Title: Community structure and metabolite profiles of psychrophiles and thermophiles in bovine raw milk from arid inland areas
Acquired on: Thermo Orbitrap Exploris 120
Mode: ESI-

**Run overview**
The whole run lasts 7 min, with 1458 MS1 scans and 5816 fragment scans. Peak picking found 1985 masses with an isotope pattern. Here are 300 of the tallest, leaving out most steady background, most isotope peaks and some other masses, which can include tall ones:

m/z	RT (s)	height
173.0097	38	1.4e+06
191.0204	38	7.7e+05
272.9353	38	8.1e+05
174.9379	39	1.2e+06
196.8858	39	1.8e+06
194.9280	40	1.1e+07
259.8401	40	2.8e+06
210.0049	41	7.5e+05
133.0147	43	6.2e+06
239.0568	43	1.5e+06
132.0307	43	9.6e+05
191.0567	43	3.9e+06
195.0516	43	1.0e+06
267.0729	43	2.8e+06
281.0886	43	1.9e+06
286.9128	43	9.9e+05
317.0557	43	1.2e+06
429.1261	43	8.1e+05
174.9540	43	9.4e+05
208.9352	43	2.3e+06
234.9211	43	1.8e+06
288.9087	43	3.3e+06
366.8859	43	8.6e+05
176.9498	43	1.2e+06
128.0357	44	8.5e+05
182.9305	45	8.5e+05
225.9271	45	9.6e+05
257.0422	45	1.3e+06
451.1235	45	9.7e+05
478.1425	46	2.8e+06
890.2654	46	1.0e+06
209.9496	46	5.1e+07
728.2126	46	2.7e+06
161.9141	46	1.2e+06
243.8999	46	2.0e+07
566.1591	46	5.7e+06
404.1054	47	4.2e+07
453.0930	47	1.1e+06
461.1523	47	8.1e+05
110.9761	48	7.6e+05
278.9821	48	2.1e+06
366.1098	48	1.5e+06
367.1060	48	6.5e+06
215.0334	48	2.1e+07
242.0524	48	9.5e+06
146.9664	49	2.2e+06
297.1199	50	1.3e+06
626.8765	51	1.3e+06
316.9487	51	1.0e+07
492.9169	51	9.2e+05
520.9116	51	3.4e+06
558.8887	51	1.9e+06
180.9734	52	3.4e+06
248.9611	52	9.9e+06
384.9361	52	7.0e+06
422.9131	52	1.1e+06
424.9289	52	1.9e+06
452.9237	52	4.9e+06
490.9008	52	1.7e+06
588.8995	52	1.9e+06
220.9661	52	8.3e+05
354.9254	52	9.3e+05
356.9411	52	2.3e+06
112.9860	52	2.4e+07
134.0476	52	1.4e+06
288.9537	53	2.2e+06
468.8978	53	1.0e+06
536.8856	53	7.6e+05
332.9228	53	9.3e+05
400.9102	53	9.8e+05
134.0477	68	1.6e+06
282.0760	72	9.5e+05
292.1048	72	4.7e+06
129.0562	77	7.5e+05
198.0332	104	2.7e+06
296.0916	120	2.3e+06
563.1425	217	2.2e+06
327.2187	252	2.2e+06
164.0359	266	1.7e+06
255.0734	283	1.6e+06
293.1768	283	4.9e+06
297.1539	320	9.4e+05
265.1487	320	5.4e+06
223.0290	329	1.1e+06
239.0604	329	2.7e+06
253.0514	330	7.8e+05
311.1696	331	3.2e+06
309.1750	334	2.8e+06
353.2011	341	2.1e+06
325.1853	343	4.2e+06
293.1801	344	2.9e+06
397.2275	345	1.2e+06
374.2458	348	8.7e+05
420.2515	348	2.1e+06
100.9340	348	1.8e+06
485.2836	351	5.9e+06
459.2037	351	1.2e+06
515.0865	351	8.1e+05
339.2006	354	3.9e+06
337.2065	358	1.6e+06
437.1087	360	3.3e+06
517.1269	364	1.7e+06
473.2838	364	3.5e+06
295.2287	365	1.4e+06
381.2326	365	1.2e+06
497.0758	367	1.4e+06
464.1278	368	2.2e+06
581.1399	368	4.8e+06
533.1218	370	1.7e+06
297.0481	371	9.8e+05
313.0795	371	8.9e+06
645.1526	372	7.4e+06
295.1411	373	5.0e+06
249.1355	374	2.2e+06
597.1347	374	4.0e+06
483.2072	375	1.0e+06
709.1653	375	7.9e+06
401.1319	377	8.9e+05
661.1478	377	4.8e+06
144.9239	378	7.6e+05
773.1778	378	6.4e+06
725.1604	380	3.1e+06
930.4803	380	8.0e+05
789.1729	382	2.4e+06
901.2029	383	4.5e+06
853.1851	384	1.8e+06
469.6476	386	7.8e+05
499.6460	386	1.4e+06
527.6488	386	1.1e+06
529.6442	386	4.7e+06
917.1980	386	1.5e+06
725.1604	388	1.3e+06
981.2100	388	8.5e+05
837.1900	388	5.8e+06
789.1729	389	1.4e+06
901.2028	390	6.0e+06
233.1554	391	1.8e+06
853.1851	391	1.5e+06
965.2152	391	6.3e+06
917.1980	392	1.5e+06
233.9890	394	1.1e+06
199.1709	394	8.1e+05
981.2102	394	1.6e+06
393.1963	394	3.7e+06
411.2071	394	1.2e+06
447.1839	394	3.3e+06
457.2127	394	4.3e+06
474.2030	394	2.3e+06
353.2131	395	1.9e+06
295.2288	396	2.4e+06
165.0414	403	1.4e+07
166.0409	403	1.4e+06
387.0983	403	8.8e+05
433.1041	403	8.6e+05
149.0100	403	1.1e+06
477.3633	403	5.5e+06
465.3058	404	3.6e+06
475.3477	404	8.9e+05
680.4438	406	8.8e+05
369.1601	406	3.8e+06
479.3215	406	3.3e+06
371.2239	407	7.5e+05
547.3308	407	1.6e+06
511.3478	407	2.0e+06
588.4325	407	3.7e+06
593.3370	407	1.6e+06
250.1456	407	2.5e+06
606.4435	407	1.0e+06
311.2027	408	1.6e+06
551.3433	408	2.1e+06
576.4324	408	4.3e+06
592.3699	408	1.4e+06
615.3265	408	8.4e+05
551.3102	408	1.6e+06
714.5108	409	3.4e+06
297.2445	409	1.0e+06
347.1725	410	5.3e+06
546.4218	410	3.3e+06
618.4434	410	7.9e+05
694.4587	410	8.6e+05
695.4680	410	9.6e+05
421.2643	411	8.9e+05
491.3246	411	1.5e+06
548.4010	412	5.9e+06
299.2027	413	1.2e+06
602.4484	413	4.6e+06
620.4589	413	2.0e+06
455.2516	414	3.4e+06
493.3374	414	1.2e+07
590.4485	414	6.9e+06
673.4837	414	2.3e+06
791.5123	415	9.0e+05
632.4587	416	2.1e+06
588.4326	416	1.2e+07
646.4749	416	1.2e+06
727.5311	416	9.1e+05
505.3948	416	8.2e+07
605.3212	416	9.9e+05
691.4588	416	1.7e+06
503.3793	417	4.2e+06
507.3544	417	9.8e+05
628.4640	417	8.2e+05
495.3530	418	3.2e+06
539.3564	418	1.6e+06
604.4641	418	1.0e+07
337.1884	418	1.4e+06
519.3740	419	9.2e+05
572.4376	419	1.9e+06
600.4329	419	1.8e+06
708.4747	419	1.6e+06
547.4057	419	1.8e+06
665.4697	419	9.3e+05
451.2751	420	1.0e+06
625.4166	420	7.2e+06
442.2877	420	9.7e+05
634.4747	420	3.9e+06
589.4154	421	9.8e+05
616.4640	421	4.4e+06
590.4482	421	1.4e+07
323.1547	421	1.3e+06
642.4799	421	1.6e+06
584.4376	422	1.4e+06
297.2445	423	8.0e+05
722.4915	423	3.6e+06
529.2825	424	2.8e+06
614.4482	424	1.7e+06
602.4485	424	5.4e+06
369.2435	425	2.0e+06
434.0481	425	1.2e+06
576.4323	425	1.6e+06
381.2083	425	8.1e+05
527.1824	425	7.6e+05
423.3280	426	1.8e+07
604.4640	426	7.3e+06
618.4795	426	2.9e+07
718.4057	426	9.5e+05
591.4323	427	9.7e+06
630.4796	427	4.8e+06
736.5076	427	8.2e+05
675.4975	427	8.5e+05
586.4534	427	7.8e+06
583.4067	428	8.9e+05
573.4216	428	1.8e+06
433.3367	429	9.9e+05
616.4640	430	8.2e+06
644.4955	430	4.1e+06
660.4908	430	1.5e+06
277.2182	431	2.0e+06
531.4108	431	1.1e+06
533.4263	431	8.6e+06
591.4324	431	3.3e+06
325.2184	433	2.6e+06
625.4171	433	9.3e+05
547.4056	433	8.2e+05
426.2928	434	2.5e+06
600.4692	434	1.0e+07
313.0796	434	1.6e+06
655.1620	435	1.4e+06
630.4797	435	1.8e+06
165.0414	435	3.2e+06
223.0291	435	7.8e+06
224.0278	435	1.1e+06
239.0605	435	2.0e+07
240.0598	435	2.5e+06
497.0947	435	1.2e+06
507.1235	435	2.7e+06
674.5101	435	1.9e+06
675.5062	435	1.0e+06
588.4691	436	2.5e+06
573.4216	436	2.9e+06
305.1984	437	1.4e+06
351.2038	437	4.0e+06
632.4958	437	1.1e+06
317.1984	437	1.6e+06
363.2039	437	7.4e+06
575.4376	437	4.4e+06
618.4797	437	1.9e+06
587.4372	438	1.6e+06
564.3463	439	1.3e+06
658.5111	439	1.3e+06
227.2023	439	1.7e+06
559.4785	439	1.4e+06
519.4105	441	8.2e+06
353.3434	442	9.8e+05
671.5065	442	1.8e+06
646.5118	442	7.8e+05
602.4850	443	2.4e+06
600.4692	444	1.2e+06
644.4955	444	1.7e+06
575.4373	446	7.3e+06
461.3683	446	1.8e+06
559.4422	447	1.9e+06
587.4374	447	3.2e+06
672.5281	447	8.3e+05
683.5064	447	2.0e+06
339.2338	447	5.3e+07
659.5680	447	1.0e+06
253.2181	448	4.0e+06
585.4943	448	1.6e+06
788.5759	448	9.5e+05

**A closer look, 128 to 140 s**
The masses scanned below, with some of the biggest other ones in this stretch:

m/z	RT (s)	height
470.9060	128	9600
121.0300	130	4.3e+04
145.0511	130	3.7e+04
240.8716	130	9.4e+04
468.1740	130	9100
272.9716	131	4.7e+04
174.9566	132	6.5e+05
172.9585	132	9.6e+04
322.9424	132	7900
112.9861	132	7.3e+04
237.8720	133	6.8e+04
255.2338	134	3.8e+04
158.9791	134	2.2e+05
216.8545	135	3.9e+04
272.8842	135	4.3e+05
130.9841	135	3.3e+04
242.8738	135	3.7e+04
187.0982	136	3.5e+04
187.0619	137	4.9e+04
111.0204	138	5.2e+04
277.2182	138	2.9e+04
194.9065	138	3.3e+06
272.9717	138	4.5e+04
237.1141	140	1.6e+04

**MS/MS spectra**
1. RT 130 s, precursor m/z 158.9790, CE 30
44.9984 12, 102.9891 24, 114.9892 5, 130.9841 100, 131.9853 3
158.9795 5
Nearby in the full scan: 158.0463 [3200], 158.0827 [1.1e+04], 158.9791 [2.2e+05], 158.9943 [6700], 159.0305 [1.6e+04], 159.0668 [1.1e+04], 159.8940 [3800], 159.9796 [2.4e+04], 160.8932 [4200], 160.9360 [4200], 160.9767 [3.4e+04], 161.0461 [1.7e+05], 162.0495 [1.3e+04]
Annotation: Likely magnesium adduct ion: MgC3H3O6-. Estimated probability 0.86.

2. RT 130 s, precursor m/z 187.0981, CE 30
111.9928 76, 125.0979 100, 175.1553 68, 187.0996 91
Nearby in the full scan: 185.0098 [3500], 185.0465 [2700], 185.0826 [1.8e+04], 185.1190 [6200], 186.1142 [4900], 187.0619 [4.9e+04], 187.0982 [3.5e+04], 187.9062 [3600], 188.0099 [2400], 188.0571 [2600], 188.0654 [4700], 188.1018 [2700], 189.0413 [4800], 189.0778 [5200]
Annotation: C9H15O4-; most likely C9H16O4 as [M-H]-. No structure assigned. The spectrum may be mixed.

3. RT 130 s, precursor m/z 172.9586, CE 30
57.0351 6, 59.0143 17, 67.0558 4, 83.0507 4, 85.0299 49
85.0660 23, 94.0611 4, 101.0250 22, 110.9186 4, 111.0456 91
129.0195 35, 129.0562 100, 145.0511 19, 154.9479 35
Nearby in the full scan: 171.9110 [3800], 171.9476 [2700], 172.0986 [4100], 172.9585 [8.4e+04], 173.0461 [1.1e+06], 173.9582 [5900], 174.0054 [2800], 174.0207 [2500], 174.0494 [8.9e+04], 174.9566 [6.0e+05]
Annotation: Neutral losses: H2O to 154.9479. The spectrum may be mixed.

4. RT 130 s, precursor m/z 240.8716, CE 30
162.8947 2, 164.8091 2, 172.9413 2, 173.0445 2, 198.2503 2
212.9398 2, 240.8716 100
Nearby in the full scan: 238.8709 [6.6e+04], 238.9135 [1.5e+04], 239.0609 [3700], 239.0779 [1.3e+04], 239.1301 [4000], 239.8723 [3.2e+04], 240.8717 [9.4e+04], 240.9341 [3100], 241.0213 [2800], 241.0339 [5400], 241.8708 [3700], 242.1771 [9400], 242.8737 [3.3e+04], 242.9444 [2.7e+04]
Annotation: Likely inorganic or metal-containing ion. Estimated probability 0.80.

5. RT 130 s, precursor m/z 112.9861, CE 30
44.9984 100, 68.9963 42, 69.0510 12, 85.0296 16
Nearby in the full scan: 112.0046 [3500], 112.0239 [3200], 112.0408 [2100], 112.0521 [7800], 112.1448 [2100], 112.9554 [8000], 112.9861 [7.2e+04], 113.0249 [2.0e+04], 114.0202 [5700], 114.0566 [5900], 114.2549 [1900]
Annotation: The ion is C2F3O2-. Some main peaks are unassigned, so the spectrum may be mixed.

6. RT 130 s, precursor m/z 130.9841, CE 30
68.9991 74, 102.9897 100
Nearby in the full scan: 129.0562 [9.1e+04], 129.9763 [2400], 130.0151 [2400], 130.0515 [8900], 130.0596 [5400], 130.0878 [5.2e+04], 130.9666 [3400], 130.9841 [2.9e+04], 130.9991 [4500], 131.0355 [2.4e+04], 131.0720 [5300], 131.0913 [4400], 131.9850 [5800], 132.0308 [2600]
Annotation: Likely magnesium adduct ion: MgC2H3O5-. A better scan would help confirm this. Estimated probability 0.78. The spectrum may be mixed.

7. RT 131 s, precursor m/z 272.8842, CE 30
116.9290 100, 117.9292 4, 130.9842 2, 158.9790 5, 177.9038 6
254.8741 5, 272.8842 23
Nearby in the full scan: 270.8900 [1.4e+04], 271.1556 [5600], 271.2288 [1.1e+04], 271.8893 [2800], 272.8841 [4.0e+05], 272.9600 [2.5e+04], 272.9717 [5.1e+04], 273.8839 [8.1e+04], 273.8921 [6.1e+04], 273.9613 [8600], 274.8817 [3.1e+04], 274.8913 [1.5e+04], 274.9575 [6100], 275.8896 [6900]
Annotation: Likely inorganic or metal-containing ion. Estimated probability 0.80.

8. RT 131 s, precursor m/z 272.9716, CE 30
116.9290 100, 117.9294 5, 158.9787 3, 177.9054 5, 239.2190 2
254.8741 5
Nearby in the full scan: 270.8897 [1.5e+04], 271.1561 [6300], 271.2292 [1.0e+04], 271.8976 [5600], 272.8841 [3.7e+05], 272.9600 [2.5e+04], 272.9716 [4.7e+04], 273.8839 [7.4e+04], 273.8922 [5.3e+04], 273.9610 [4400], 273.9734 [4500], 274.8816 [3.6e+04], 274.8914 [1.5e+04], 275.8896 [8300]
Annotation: Likely inorganic or metal-containing ion. Estimated probability 0.80. The spectrum may be mixed.

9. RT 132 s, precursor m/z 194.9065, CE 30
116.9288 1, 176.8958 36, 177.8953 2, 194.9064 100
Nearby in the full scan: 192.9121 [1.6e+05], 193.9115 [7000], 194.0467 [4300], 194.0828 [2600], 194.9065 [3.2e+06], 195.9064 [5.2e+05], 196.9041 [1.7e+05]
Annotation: Likely inorganic or metal-containing ion. Estimated probability 0.80.

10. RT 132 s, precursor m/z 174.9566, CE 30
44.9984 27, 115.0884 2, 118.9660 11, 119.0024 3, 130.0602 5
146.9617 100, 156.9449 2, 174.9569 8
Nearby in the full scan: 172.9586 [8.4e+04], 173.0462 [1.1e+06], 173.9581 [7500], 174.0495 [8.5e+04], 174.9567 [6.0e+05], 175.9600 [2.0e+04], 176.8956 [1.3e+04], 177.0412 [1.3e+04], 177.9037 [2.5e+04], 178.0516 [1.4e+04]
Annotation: Likely inorganic or metal-containing ion. A better scan would help confirm this. Estimated probability 0.78.

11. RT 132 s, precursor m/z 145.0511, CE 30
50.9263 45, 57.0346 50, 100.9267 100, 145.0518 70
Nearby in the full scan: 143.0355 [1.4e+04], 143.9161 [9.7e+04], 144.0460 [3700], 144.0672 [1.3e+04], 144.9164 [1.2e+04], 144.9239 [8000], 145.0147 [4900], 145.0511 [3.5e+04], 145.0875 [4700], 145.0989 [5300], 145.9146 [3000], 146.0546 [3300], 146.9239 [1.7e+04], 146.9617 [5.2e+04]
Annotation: The ion is C6H9O4-.

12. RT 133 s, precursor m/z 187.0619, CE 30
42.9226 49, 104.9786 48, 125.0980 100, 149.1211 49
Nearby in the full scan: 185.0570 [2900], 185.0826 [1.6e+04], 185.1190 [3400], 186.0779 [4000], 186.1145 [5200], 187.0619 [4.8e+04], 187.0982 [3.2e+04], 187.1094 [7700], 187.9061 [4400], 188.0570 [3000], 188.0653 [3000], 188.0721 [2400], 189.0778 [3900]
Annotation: Ion formula probably C8H11O5-. Some main peaks are unassigned, so the spectrum may be mixed.

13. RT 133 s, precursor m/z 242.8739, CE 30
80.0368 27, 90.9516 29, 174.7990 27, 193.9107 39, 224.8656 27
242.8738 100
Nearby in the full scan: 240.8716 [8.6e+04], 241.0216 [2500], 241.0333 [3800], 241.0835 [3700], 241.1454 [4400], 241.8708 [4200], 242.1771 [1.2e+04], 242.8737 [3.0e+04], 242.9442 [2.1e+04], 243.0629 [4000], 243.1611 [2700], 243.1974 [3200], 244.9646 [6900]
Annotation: Likely inorganic or metal-containing ion. Estimated probability 0.65. The spectrum may be mixed.

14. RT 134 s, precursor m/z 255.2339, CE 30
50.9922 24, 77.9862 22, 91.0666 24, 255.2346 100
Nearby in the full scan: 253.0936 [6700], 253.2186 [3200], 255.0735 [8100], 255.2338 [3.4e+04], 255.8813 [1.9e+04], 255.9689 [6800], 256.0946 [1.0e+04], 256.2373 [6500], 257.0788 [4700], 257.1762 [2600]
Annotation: Ion formula probably C16H31O2-.

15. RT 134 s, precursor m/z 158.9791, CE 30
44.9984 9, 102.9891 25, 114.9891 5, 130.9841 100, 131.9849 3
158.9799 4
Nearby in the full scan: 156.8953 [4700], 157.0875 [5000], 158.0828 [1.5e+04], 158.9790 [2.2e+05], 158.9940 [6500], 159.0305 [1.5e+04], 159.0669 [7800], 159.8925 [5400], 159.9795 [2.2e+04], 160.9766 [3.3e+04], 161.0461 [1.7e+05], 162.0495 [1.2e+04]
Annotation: Likely magnesium adduct ion: MgC3H3O6-. Estimated probability 0.86.

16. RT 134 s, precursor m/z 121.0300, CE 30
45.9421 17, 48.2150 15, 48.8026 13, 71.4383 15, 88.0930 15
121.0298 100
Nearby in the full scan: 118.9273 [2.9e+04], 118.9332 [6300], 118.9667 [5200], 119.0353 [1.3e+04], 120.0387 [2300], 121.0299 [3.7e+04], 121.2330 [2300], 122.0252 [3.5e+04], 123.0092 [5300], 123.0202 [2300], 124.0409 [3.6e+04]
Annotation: The ion is C7H5O2-. A better scan would help confirm this.

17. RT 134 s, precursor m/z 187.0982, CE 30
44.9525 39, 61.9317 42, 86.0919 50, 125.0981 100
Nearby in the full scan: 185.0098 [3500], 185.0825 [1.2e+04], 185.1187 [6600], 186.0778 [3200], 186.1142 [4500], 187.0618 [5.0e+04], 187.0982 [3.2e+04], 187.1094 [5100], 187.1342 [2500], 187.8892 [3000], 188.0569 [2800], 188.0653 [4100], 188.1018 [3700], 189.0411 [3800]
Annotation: C9H15O4-; most likely C9H16O4 as [M-H]-. No structure assigned. Some main peaks are unassigned, so the spectrum may be mixed. The spectrum may be mixed.

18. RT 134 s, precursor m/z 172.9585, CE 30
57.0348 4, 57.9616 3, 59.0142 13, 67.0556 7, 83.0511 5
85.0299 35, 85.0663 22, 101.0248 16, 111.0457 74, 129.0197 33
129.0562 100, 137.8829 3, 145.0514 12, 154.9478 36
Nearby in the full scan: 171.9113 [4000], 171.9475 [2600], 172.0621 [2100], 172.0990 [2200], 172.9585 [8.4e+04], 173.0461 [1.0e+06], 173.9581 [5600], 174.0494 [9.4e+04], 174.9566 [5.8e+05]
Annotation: Neutral losses: H2O to 154.9478. The spectrum may be mixed.

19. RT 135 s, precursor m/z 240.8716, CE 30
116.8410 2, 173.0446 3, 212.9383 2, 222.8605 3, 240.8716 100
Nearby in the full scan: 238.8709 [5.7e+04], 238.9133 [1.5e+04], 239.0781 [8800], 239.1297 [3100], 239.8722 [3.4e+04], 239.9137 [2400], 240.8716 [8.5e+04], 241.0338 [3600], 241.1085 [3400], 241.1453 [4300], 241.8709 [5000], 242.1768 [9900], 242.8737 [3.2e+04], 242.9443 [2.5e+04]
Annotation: Likely inorganic or metal-containing ion. Estimated probability 0.65.

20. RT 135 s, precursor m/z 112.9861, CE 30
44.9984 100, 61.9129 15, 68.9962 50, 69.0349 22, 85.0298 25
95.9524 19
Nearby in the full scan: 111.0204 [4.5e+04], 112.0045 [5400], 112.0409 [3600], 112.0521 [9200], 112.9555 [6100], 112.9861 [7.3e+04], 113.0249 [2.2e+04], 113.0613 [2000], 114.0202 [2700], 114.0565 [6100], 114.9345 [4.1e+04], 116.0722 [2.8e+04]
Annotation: The ion is C2F3O2-. Some main peaks are unassigned, so the spectrum may be mixed.

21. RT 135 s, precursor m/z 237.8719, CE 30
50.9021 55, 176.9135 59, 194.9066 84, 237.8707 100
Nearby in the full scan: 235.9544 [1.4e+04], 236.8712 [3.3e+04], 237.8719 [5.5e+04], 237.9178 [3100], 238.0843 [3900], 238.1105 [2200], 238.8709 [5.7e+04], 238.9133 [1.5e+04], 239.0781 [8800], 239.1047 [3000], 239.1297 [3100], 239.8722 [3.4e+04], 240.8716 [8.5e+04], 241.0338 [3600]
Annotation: Likely inorganic or metal-containing ion. A better scan would help confirm this. Estimated probability 0.78.

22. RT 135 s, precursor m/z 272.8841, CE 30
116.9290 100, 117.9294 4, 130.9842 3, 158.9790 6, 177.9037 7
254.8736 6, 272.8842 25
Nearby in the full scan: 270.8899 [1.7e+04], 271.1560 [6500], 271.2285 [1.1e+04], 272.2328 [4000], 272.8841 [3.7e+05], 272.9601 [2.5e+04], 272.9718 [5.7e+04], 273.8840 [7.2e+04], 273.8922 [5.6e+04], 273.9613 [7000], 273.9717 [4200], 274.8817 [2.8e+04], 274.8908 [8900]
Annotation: Likely inorganic or metal-containing ion. Estimated probability 0.80.

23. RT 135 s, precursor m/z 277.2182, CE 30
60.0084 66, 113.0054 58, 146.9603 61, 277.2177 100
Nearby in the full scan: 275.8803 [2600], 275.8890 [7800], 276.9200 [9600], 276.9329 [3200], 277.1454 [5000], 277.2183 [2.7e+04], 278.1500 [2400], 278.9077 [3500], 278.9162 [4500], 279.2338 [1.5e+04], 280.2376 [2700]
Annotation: Ion formula probably C18H29O2-. Some main peaks are unassigned, so the spectrum may be mixed.

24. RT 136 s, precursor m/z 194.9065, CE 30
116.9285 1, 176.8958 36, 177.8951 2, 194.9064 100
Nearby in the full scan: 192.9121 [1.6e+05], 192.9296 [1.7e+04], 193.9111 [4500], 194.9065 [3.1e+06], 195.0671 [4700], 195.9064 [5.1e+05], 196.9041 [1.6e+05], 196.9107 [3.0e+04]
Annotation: Likely inorganic or metal-containing ion. Estimated probability 0.80.

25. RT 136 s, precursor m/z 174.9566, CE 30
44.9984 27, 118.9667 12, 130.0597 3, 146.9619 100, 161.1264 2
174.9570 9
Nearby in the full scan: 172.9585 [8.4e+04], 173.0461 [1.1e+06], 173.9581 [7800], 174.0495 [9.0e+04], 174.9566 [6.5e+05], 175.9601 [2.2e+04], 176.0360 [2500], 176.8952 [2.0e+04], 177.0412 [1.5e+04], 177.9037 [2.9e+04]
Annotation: Likely inorganic or metal-containing ion. A better scan would help confirm this. Estimated probability 0.78.

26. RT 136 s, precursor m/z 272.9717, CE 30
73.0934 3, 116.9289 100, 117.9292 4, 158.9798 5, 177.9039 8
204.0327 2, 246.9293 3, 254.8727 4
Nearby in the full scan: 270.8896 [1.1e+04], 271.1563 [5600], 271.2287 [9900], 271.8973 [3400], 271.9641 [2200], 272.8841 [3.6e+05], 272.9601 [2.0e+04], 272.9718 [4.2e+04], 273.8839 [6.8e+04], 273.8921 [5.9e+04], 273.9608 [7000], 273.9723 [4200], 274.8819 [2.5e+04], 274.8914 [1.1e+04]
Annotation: Likely inorganic or metal-containing ion. Estimated probability 0.80. The spectrum may be mixed.

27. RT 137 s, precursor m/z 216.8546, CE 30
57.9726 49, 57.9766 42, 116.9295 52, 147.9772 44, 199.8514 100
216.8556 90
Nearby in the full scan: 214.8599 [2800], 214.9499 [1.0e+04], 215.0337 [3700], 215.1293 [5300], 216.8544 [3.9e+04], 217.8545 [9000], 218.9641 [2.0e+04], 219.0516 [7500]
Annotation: Likely inorganic or metal-containing ion. Estimated probability 0.65.

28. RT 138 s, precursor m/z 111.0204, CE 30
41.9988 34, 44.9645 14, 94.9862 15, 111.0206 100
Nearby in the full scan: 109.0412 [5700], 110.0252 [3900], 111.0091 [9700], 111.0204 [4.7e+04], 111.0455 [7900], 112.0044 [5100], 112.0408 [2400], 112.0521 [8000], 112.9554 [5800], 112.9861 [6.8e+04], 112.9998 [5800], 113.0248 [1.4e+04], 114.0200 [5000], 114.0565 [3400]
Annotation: C4H3N2O2-; most likely C4H4N2O2 as [M-H]-. No structure assigned. Estimated probability 0.78.
Peak assignments:
- m/z 41.9988 CNO- (loss of C3H3NO)
- m/z 111.0206 C4H3N2O2- precursor
Ranked candidates for C4H4N2O2 [M-H]-:
- Uracil, O=c1cc[nH]c(=O)[nH]1: 0.39
- 4-methylidenepyrazolidine-3,5-dione, C=C1C(=O)NNC1=O: 0.05
- none of these: 0.56

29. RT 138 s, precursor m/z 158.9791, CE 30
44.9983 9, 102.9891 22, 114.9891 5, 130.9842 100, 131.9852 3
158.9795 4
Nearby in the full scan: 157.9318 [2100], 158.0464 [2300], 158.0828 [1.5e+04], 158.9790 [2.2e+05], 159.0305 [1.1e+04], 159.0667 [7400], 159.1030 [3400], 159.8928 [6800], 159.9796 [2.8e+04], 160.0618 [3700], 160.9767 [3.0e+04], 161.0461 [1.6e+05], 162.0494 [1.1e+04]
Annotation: Likely magnesium adduct ion: MgC3H3O6-. Estimated probability 0.86.

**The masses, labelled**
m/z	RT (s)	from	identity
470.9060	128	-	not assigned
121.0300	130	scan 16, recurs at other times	probably C7H5O2- (perhaps background, or a peak's tail)
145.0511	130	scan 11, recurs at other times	probably C6H9O4- (perhaps background, or a peak's tail)
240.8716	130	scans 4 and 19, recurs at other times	probably an inorganic or metal-containing ion (perhaps background, or a peak's tail)
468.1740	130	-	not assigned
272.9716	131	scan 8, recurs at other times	probably an inorganic or metal-containing ion (perhaps background, or a peak's tail)
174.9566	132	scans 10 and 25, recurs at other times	probably an inorganic or metal-containing ion (perhaps background, or a peak's tail)
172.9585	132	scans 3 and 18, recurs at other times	not assigned (perhaps background, or a peak's tail)
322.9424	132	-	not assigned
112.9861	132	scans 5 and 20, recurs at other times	probably C2F3O2- (the spectrum may be mixed) (perhaps background, or a peak's tail)
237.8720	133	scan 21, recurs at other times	probably an inorganic or metal-containing ion (perhaps background, or a peak's tail)
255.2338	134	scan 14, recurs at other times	tentatively C16H31O2- (perhaps background, or a peak's tail)
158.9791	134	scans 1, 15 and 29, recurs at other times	probably a magnesium adduct ion (perhaps background, or a peak's tail)
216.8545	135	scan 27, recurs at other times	probably an inorganic or metal-containing ion (perhaps background, or a peak's tail)
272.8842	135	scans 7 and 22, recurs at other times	probably an inorganic or metal-containing ion (perhaps background, or a peak's tail)
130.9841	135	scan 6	probably a magnesium adduct ion
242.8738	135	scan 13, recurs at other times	probably an inorganic or metal-containing ion (perhaps background, or a peak's tail)
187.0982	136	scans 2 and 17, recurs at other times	probably C9H16O4 [M-H]- (the spectrum may be mixed) (perhaps background, or a peak's tail)
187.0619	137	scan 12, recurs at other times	tentatively C8H11O5- (the spectrum may be mixed) (perhaps background, or a peak's tail)
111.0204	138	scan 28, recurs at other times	probably C4H4N2O2 [M-H]- (perhaps background, or a peak's tail)
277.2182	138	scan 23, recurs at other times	tentatively C18H29O2- (the spectrum may be mixed) (perhaps background, or a peak's tail)
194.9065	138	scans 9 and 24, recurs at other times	probably an inorganic or metal-containing ion (perhaps background, or a peak's tail)
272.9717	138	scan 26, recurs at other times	probably an inorganic or metal-containing ion (perhaps background, or a peak's tail)
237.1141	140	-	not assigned